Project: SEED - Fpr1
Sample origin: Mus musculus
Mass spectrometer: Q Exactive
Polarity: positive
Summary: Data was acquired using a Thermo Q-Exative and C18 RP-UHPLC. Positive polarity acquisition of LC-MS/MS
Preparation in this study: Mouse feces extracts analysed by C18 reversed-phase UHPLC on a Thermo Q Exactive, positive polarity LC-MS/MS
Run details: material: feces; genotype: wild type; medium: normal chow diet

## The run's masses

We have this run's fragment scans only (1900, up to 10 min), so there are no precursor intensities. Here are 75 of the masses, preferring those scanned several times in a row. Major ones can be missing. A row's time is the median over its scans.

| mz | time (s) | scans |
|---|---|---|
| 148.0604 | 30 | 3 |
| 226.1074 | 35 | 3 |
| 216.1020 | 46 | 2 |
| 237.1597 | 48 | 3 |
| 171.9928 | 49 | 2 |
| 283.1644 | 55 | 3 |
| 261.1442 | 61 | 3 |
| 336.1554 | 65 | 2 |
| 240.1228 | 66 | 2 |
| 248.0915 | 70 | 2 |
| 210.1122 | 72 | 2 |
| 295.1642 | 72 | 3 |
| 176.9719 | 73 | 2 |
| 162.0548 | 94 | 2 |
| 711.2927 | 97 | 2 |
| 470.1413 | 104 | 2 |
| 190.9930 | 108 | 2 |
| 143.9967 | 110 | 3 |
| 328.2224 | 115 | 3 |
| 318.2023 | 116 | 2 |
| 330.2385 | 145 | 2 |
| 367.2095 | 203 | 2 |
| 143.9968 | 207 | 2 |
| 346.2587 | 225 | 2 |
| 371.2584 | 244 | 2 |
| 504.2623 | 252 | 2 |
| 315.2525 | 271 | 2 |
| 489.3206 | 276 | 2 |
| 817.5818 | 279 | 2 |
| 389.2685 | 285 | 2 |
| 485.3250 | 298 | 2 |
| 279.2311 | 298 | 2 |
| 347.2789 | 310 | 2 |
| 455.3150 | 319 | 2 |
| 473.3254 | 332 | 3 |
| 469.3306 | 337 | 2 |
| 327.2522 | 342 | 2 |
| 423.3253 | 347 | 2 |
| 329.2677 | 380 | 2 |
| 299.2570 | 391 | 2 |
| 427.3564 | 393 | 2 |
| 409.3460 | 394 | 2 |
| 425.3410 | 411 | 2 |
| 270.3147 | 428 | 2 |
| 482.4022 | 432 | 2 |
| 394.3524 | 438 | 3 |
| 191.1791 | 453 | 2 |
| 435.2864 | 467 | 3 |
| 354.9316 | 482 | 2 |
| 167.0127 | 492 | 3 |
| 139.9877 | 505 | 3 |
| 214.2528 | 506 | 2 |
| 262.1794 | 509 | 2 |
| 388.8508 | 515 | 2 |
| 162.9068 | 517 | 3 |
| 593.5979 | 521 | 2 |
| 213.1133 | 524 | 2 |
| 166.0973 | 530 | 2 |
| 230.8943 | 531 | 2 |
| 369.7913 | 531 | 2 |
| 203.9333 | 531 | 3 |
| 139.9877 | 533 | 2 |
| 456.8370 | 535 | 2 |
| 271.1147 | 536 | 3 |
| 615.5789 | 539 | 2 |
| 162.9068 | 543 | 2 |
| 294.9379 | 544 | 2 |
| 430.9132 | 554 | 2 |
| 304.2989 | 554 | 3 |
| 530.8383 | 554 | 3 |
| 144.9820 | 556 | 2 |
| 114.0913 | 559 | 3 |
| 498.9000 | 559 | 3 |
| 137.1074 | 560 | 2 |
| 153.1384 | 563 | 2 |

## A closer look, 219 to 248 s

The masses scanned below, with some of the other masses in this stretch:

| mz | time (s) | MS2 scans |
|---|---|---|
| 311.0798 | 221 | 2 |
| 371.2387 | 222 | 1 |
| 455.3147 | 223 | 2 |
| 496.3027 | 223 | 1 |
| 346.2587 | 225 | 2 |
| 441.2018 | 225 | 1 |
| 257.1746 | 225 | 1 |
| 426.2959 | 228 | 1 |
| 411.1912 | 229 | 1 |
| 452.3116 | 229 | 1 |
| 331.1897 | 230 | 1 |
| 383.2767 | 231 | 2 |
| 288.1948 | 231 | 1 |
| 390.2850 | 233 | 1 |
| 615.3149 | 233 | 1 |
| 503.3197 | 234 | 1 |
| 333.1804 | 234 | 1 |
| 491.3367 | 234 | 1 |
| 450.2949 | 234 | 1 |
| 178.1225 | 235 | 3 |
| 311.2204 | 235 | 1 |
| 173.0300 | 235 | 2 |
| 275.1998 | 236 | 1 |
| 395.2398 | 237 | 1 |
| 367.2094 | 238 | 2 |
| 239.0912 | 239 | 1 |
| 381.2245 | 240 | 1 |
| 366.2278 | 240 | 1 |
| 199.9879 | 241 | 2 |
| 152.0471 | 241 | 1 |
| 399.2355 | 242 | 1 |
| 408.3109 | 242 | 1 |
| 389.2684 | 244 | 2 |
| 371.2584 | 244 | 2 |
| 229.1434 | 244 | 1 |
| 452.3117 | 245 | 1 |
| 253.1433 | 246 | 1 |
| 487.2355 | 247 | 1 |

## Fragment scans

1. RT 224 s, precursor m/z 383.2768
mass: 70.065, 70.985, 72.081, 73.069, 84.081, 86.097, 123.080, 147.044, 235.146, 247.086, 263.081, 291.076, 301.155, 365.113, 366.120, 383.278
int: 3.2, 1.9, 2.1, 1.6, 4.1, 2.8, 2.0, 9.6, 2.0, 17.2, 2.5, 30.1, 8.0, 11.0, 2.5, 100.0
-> Low-mass fragments fit 86.097 C5H12N+, 84.081 C5H10N+, 72.081 C4H10N+, 70.065 C4H8N+.

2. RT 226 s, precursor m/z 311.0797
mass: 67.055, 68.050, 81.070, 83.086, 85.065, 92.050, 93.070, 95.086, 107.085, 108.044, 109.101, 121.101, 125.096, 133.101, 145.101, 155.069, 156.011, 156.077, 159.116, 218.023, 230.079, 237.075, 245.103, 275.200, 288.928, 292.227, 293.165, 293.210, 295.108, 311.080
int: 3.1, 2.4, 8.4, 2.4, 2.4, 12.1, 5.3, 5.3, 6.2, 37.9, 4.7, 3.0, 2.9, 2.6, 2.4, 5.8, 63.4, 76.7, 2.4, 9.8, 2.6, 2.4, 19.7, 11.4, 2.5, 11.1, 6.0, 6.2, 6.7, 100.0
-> C12H14N4O4S, [M+H]+: Sulfadimethoxine or an isomer (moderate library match). COc1cc(NS(=O)(=O)c2ccc(N)cc2)nc(OC)n1 The isomer Sulfadoxine (COc1ncnc(NS(=O)(=O)c2ccc(N)cc2)c1OC) fits about as well.
Peak assignments: 311.080: C12H15N4O4S+ (precursor); 245.103: C12H13N4O2+; 218.023: C6H8N3O4S+; 156.077: C6H10N3O2+; 156.011: C6H6NO2S+; 108.044: C6H6NO+; 92.050: C6H6N+

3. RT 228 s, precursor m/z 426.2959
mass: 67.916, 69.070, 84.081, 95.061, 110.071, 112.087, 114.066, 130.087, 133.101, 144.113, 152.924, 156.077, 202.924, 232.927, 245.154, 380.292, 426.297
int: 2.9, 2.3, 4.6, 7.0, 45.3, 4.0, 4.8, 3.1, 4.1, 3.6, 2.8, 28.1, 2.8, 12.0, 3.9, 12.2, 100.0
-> C22H40N3O5+; most likely C22H39N3O5 as [M+H]+. No structure assigned.
Candidates for C22H39N3O5 [M+H]+, with the chance of each: 0.11 O=C(CCCCCCCCC(O)CCCCCCO)NC(Cc1cnc[nH]1)C(=O)O (in silico); 0.06 O=C(CC(O)CCCCCCCCCCCCCO)NC(Cc1c[nH]cn1)C(=O)O (in silico); 0.83 something else
Peak assignments: 426.297: C22H40N3O5+ (precursor); 380.292: C21H38N3O3+; 156.077: C6H10N3O2+; 144.113: C6H14N3O+; 133.101: C10H13+; 130.087: C6H12NO2+; 114.066: C4H8N3O+; 112.087: C5H10N3+; 110.071: C5H8N3+; 95.061: C5H7N2+; 84.081: C5H10N+; 69.070: C5H9+

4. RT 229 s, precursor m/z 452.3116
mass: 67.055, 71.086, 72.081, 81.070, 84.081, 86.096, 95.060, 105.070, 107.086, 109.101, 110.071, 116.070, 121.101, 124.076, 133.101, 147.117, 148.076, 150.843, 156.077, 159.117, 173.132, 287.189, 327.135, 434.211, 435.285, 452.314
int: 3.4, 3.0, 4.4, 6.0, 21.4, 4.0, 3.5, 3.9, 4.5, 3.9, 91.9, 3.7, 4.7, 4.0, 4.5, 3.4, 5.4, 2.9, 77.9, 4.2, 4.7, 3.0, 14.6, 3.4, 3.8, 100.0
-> Level 3: related to the [M+H-H2O]+ ion of His-CA, CC(CCC(=O)NC(Cc1c[nH]cn1)C(=O)O)C1CCC2C3C(O)CC4CC(O)CCC4(C)C3CC(O)C12C, with -C6H4 (-76.0313 Da). That gives C24H42N3O5+. The link is tentative.
Peak assignments: 452.314: C24H42N3O5+ (precursor); 159.117: C12H15+; 156.077: C6H10N3O2+; 147.117: C11H15+; 133.101: C10H13+; 121.101: C9H13+; 110.071: C5H8N3+; 109.101: C8H13+; 107.086: C8H11+; 105.070: C8H9+; 95.060: C5H7N2+; 81.070: C6H9+; 71.086: C5H11+; 67.055: C5H7+

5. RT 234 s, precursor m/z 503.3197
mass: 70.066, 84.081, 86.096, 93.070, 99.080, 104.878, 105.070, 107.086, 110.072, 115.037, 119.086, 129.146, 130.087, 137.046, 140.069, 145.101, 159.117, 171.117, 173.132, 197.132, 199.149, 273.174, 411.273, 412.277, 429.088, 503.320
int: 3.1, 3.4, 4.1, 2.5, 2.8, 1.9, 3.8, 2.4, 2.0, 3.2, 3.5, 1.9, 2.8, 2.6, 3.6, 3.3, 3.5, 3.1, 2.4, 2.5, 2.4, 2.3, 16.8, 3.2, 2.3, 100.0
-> Low-mass fragments fit 173.132 C13H17+, 171.117 C13H15+, 159.117 C12H15+, 145.101 C11H13+, 130.087 C6H12NO2+, 119.086 C9H11+, 107.086 C8H11+, 105.070 C8H9+, 93.070 C7H9+, 86.096 C5H12N+, 84.081 C5H10N+, 70.066 C4H8N+.

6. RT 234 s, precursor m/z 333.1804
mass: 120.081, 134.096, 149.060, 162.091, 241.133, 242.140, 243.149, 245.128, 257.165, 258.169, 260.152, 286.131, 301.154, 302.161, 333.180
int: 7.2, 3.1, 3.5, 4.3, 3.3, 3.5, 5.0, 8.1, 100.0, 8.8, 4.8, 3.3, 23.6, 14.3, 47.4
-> C18H25N2O4+; most likely C18H24N2O4 as [M+H]+. No structure assigned.
Peak assignments: 333.180: C18H25N2O4+ (precursor); 302.161: C17H22N2O3+•; 301.154: C17H21N2O3+; 257.165: C16H21N2O+; 245.128: C14H17N2O2+; 243.149: C15H19N2O+; 162.091: C10H12NO+; 120.081: C8H10N+

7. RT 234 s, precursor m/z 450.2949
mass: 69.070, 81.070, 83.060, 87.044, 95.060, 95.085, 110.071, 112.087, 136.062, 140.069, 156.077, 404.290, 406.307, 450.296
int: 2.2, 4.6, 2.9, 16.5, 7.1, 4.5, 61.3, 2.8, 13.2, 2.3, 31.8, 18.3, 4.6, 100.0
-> C24H40N3O5+; most likely C24H39N3O5 as [M+H]+. No structure assigned. Class: Carboxylic acids and derivatives.
Peak assignments: 450.296: C24H40N3O5+ (precursor); 406.307: C23H40N3O3+; 404.290: C23H38N3O3+; 156.077: C6H10N3O2+; 112.087: C5H10N3+; 110.071: C5H8N3+; 95.085: C7H11+; 95.060: C5H7N2+; 87.044: C4H7O2+; 83.060: C4H7N2+; 81.070: C6H9+

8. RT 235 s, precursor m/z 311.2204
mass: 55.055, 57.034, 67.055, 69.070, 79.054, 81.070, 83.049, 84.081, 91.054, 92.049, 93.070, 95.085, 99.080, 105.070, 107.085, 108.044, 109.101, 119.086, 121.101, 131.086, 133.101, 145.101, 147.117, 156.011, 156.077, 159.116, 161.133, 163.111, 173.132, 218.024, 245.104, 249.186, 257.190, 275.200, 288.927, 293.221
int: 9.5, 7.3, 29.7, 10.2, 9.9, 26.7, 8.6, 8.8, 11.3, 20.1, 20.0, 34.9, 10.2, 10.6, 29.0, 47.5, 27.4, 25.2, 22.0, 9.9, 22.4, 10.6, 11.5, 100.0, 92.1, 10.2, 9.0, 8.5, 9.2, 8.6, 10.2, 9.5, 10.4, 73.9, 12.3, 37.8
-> Composition C18H31O4+; not identified further.
Peak assignments: 275.200: C18H27O2+; 257.190: C18H25O+; 249.186: C16H25O2+; 163.111: C11H15O+; 161.133: C12H17+; 159.116: C12H15+; 147.117: C11H15+; 145.101: C11H13+; 133.101: C10H13+; 131.086: C10H11+; 121.101: C9H13+; 119.086: C9H11+; 109.101: C8H13+; 107.085: C8H11+; 105.070: C8H9+; 99.080: C6H11O+; 95.085: C7H11+; 93.070: C7H9+; 91.054: C7H7+; 83.049: C5H7O+; 81.070: C6H9+; 79.054: C6H7+; 69.070: C5H9+; 67.055: C5H7+; 57.034: C3H5O+; 55.055: C4H7+

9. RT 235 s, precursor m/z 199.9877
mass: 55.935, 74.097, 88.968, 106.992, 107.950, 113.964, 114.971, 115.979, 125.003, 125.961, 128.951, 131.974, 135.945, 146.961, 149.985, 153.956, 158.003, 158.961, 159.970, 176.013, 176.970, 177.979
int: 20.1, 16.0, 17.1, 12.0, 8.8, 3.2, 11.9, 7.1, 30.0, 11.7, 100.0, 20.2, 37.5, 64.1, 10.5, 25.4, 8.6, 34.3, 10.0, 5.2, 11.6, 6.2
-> Reads as inorganic or metal-containing ion.

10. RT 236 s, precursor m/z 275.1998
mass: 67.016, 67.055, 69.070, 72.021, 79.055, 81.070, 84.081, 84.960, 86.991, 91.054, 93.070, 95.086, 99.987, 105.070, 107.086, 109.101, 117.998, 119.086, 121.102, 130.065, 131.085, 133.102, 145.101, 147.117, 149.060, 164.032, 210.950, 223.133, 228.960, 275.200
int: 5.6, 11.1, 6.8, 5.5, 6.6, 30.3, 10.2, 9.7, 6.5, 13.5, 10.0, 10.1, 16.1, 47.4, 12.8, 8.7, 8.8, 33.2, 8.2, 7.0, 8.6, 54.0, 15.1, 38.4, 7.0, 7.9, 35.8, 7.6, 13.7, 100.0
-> Low-mass fragments fit 147.117 C11H15+, 145.101 C11H13+, 133.102 C10H13+, 131.085 C10H11+, 121.102 C9H13+, 119.086 C9H11+, 109.101 C8H13+, 107.086 C8H11+, 105.070 C8H9+, 95.086 C7H11+, 93.070 C7H9+, 91.054 C7H7+, 84.081 C5H10N+, 81.070 C6H9+, 79.055 C6H7+, 69.070 C5H9+, 67.055 C5H7+.

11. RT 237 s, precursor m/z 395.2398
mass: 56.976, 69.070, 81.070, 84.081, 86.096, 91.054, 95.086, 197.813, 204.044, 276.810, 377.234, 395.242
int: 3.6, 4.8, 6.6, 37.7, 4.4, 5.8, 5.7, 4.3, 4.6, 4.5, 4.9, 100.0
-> Low-mass fragments fit 95.086 C7H11+, 91.054 C7H7+, 86.096 C5H12N+, 84.081 C5H10N+, 81.070 C6H9+, 69.070 C5H9+.

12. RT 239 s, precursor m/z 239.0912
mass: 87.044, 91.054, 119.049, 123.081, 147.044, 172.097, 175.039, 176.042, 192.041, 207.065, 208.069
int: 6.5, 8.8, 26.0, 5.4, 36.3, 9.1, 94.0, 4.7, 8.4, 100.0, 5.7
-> Likely Methyl sinapate, COC(=O)C=Cc1cc(OC)c(O)c(OC)c1 (C12H14O5, [M+H]+). Class: Cinnamic acids and derivatives.
Candidates for C12H14O5 [M+H]+, with the chance of each: 0.75 Methyl sinapate, COC(=O)C=Cc1cc(OC)c(O)c(OC)c1; 0.07 methyl 5-hydroxy-4-methoxy-2-(1-methoxyethenyl)benzoate, C=C(OC)c1cc(OC)c(O)cc1C(=O)OC; 0.18 something else
Peak assignments: 207.065: C11H11O4+; 175.039: C10H7O3+; 147.044: C9H7O2+ coumaroyl acylium; 123.081: C8H11O+; 119.049: C8H7O+; 91.054: C7H7+ benzyl/tropylium; 87.044: C4H7O2+ (piece *C=CC(=O)OC)

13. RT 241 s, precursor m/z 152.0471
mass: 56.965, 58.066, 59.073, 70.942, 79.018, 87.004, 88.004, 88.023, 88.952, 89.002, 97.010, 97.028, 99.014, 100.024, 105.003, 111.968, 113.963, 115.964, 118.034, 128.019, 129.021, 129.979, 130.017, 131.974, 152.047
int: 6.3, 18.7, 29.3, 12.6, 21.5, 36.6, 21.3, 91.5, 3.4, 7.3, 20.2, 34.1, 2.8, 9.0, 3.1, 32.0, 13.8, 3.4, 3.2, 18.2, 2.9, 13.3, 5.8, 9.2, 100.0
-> Tentative composition C6H11KNO+. This ion alone may not settle the call. Some main peaks are unassigned, so the spectrum may be mixed.

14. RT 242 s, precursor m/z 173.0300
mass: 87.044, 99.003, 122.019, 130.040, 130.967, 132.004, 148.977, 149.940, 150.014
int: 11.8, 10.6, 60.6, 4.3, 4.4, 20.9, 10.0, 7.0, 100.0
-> Reads as inorganic or metal-containing ion. A better scan would help confirm this.

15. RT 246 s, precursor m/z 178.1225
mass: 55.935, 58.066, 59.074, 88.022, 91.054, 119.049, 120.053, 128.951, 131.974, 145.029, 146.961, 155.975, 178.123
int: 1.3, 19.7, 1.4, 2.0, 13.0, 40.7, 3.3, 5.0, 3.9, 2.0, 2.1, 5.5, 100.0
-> Composition C11H16NO+; not identified further.
Candidates for C11H16NO [M]+, with the chance of each: 0.34 (3-formylphenyl)methyl-trimethylazanium, C[N+](C)(C)Cc1cccc(C=O)c1; 0.27 (2-formylphenyl)methyl-trimethylazanium, C[N+](C)(C)Cc1ccccc1C=O; 0.16 trimethyl(phenacyl)azanium, C[N+](C)(C)CC(=O)c1ccccc1; 0.04 (4-formylphenyl)methyl-trimethylazanium, C[N+](C)(C)Cc1ccc(C=O)cc1; 0.19 something else
Peak assignments: 178.123: C11H16NO+ (precursor); 119.049: C8H7O+; 91.054: C7H7+; 58.066: C3H8N+

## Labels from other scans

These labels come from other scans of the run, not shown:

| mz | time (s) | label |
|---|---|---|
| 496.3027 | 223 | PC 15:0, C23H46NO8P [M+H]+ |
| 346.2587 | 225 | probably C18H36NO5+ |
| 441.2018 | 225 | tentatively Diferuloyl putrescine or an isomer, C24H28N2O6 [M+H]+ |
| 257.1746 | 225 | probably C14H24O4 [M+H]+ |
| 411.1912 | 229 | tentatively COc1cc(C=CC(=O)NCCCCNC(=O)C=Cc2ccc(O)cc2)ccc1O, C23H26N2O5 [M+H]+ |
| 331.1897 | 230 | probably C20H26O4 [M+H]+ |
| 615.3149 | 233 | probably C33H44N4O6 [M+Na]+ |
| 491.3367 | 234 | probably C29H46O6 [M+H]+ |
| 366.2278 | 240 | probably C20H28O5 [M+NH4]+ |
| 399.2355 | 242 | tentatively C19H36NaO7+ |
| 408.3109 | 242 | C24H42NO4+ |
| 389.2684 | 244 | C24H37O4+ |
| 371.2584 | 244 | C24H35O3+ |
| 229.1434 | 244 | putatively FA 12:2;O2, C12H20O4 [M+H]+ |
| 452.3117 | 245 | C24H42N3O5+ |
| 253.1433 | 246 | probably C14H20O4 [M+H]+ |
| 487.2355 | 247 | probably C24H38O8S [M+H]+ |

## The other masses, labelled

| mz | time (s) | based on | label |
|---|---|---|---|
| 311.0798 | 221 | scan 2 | tentatively Sulfadimethoxine or an isomer, C12H14N4O4S [M+H]+, often an added standard |
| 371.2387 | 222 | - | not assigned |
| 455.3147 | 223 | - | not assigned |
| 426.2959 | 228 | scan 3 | probably C22H39N3O5 [M+H]+ |
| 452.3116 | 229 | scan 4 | C24H42N3O5+ |
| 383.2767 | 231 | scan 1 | not assigned |
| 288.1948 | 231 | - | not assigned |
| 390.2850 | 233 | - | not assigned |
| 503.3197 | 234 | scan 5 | not assigned |
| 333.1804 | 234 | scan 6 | probably C18H24N2O4 [M+H]+ |
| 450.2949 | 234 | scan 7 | probably C24H39N3O5 [M+H]+ |
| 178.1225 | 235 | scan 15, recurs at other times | C11H16NO+ (perhaps background, or a peak's tail) |
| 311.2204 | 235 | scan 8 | C18H31O4+ |
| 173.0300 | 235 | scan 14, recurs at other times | probably an inorganic or metal-containing ion (perhaps background, or a peak's tail) |
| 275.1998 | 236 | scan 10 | not assigned |
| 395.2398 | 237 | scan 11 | not assigned |
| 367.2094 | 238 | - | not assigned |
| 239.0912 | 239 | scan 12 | likely Methyl sinapate, C12H14O5 [M+H]+ |
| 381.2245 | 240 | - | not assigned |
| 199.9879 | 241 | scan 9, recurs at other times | probably an inorganic or metal-containing ion (perhaps background, or a peak's tail) |
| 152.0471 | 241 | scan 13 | tentatively C6H11KNO+ (the spectrum may be mixed) |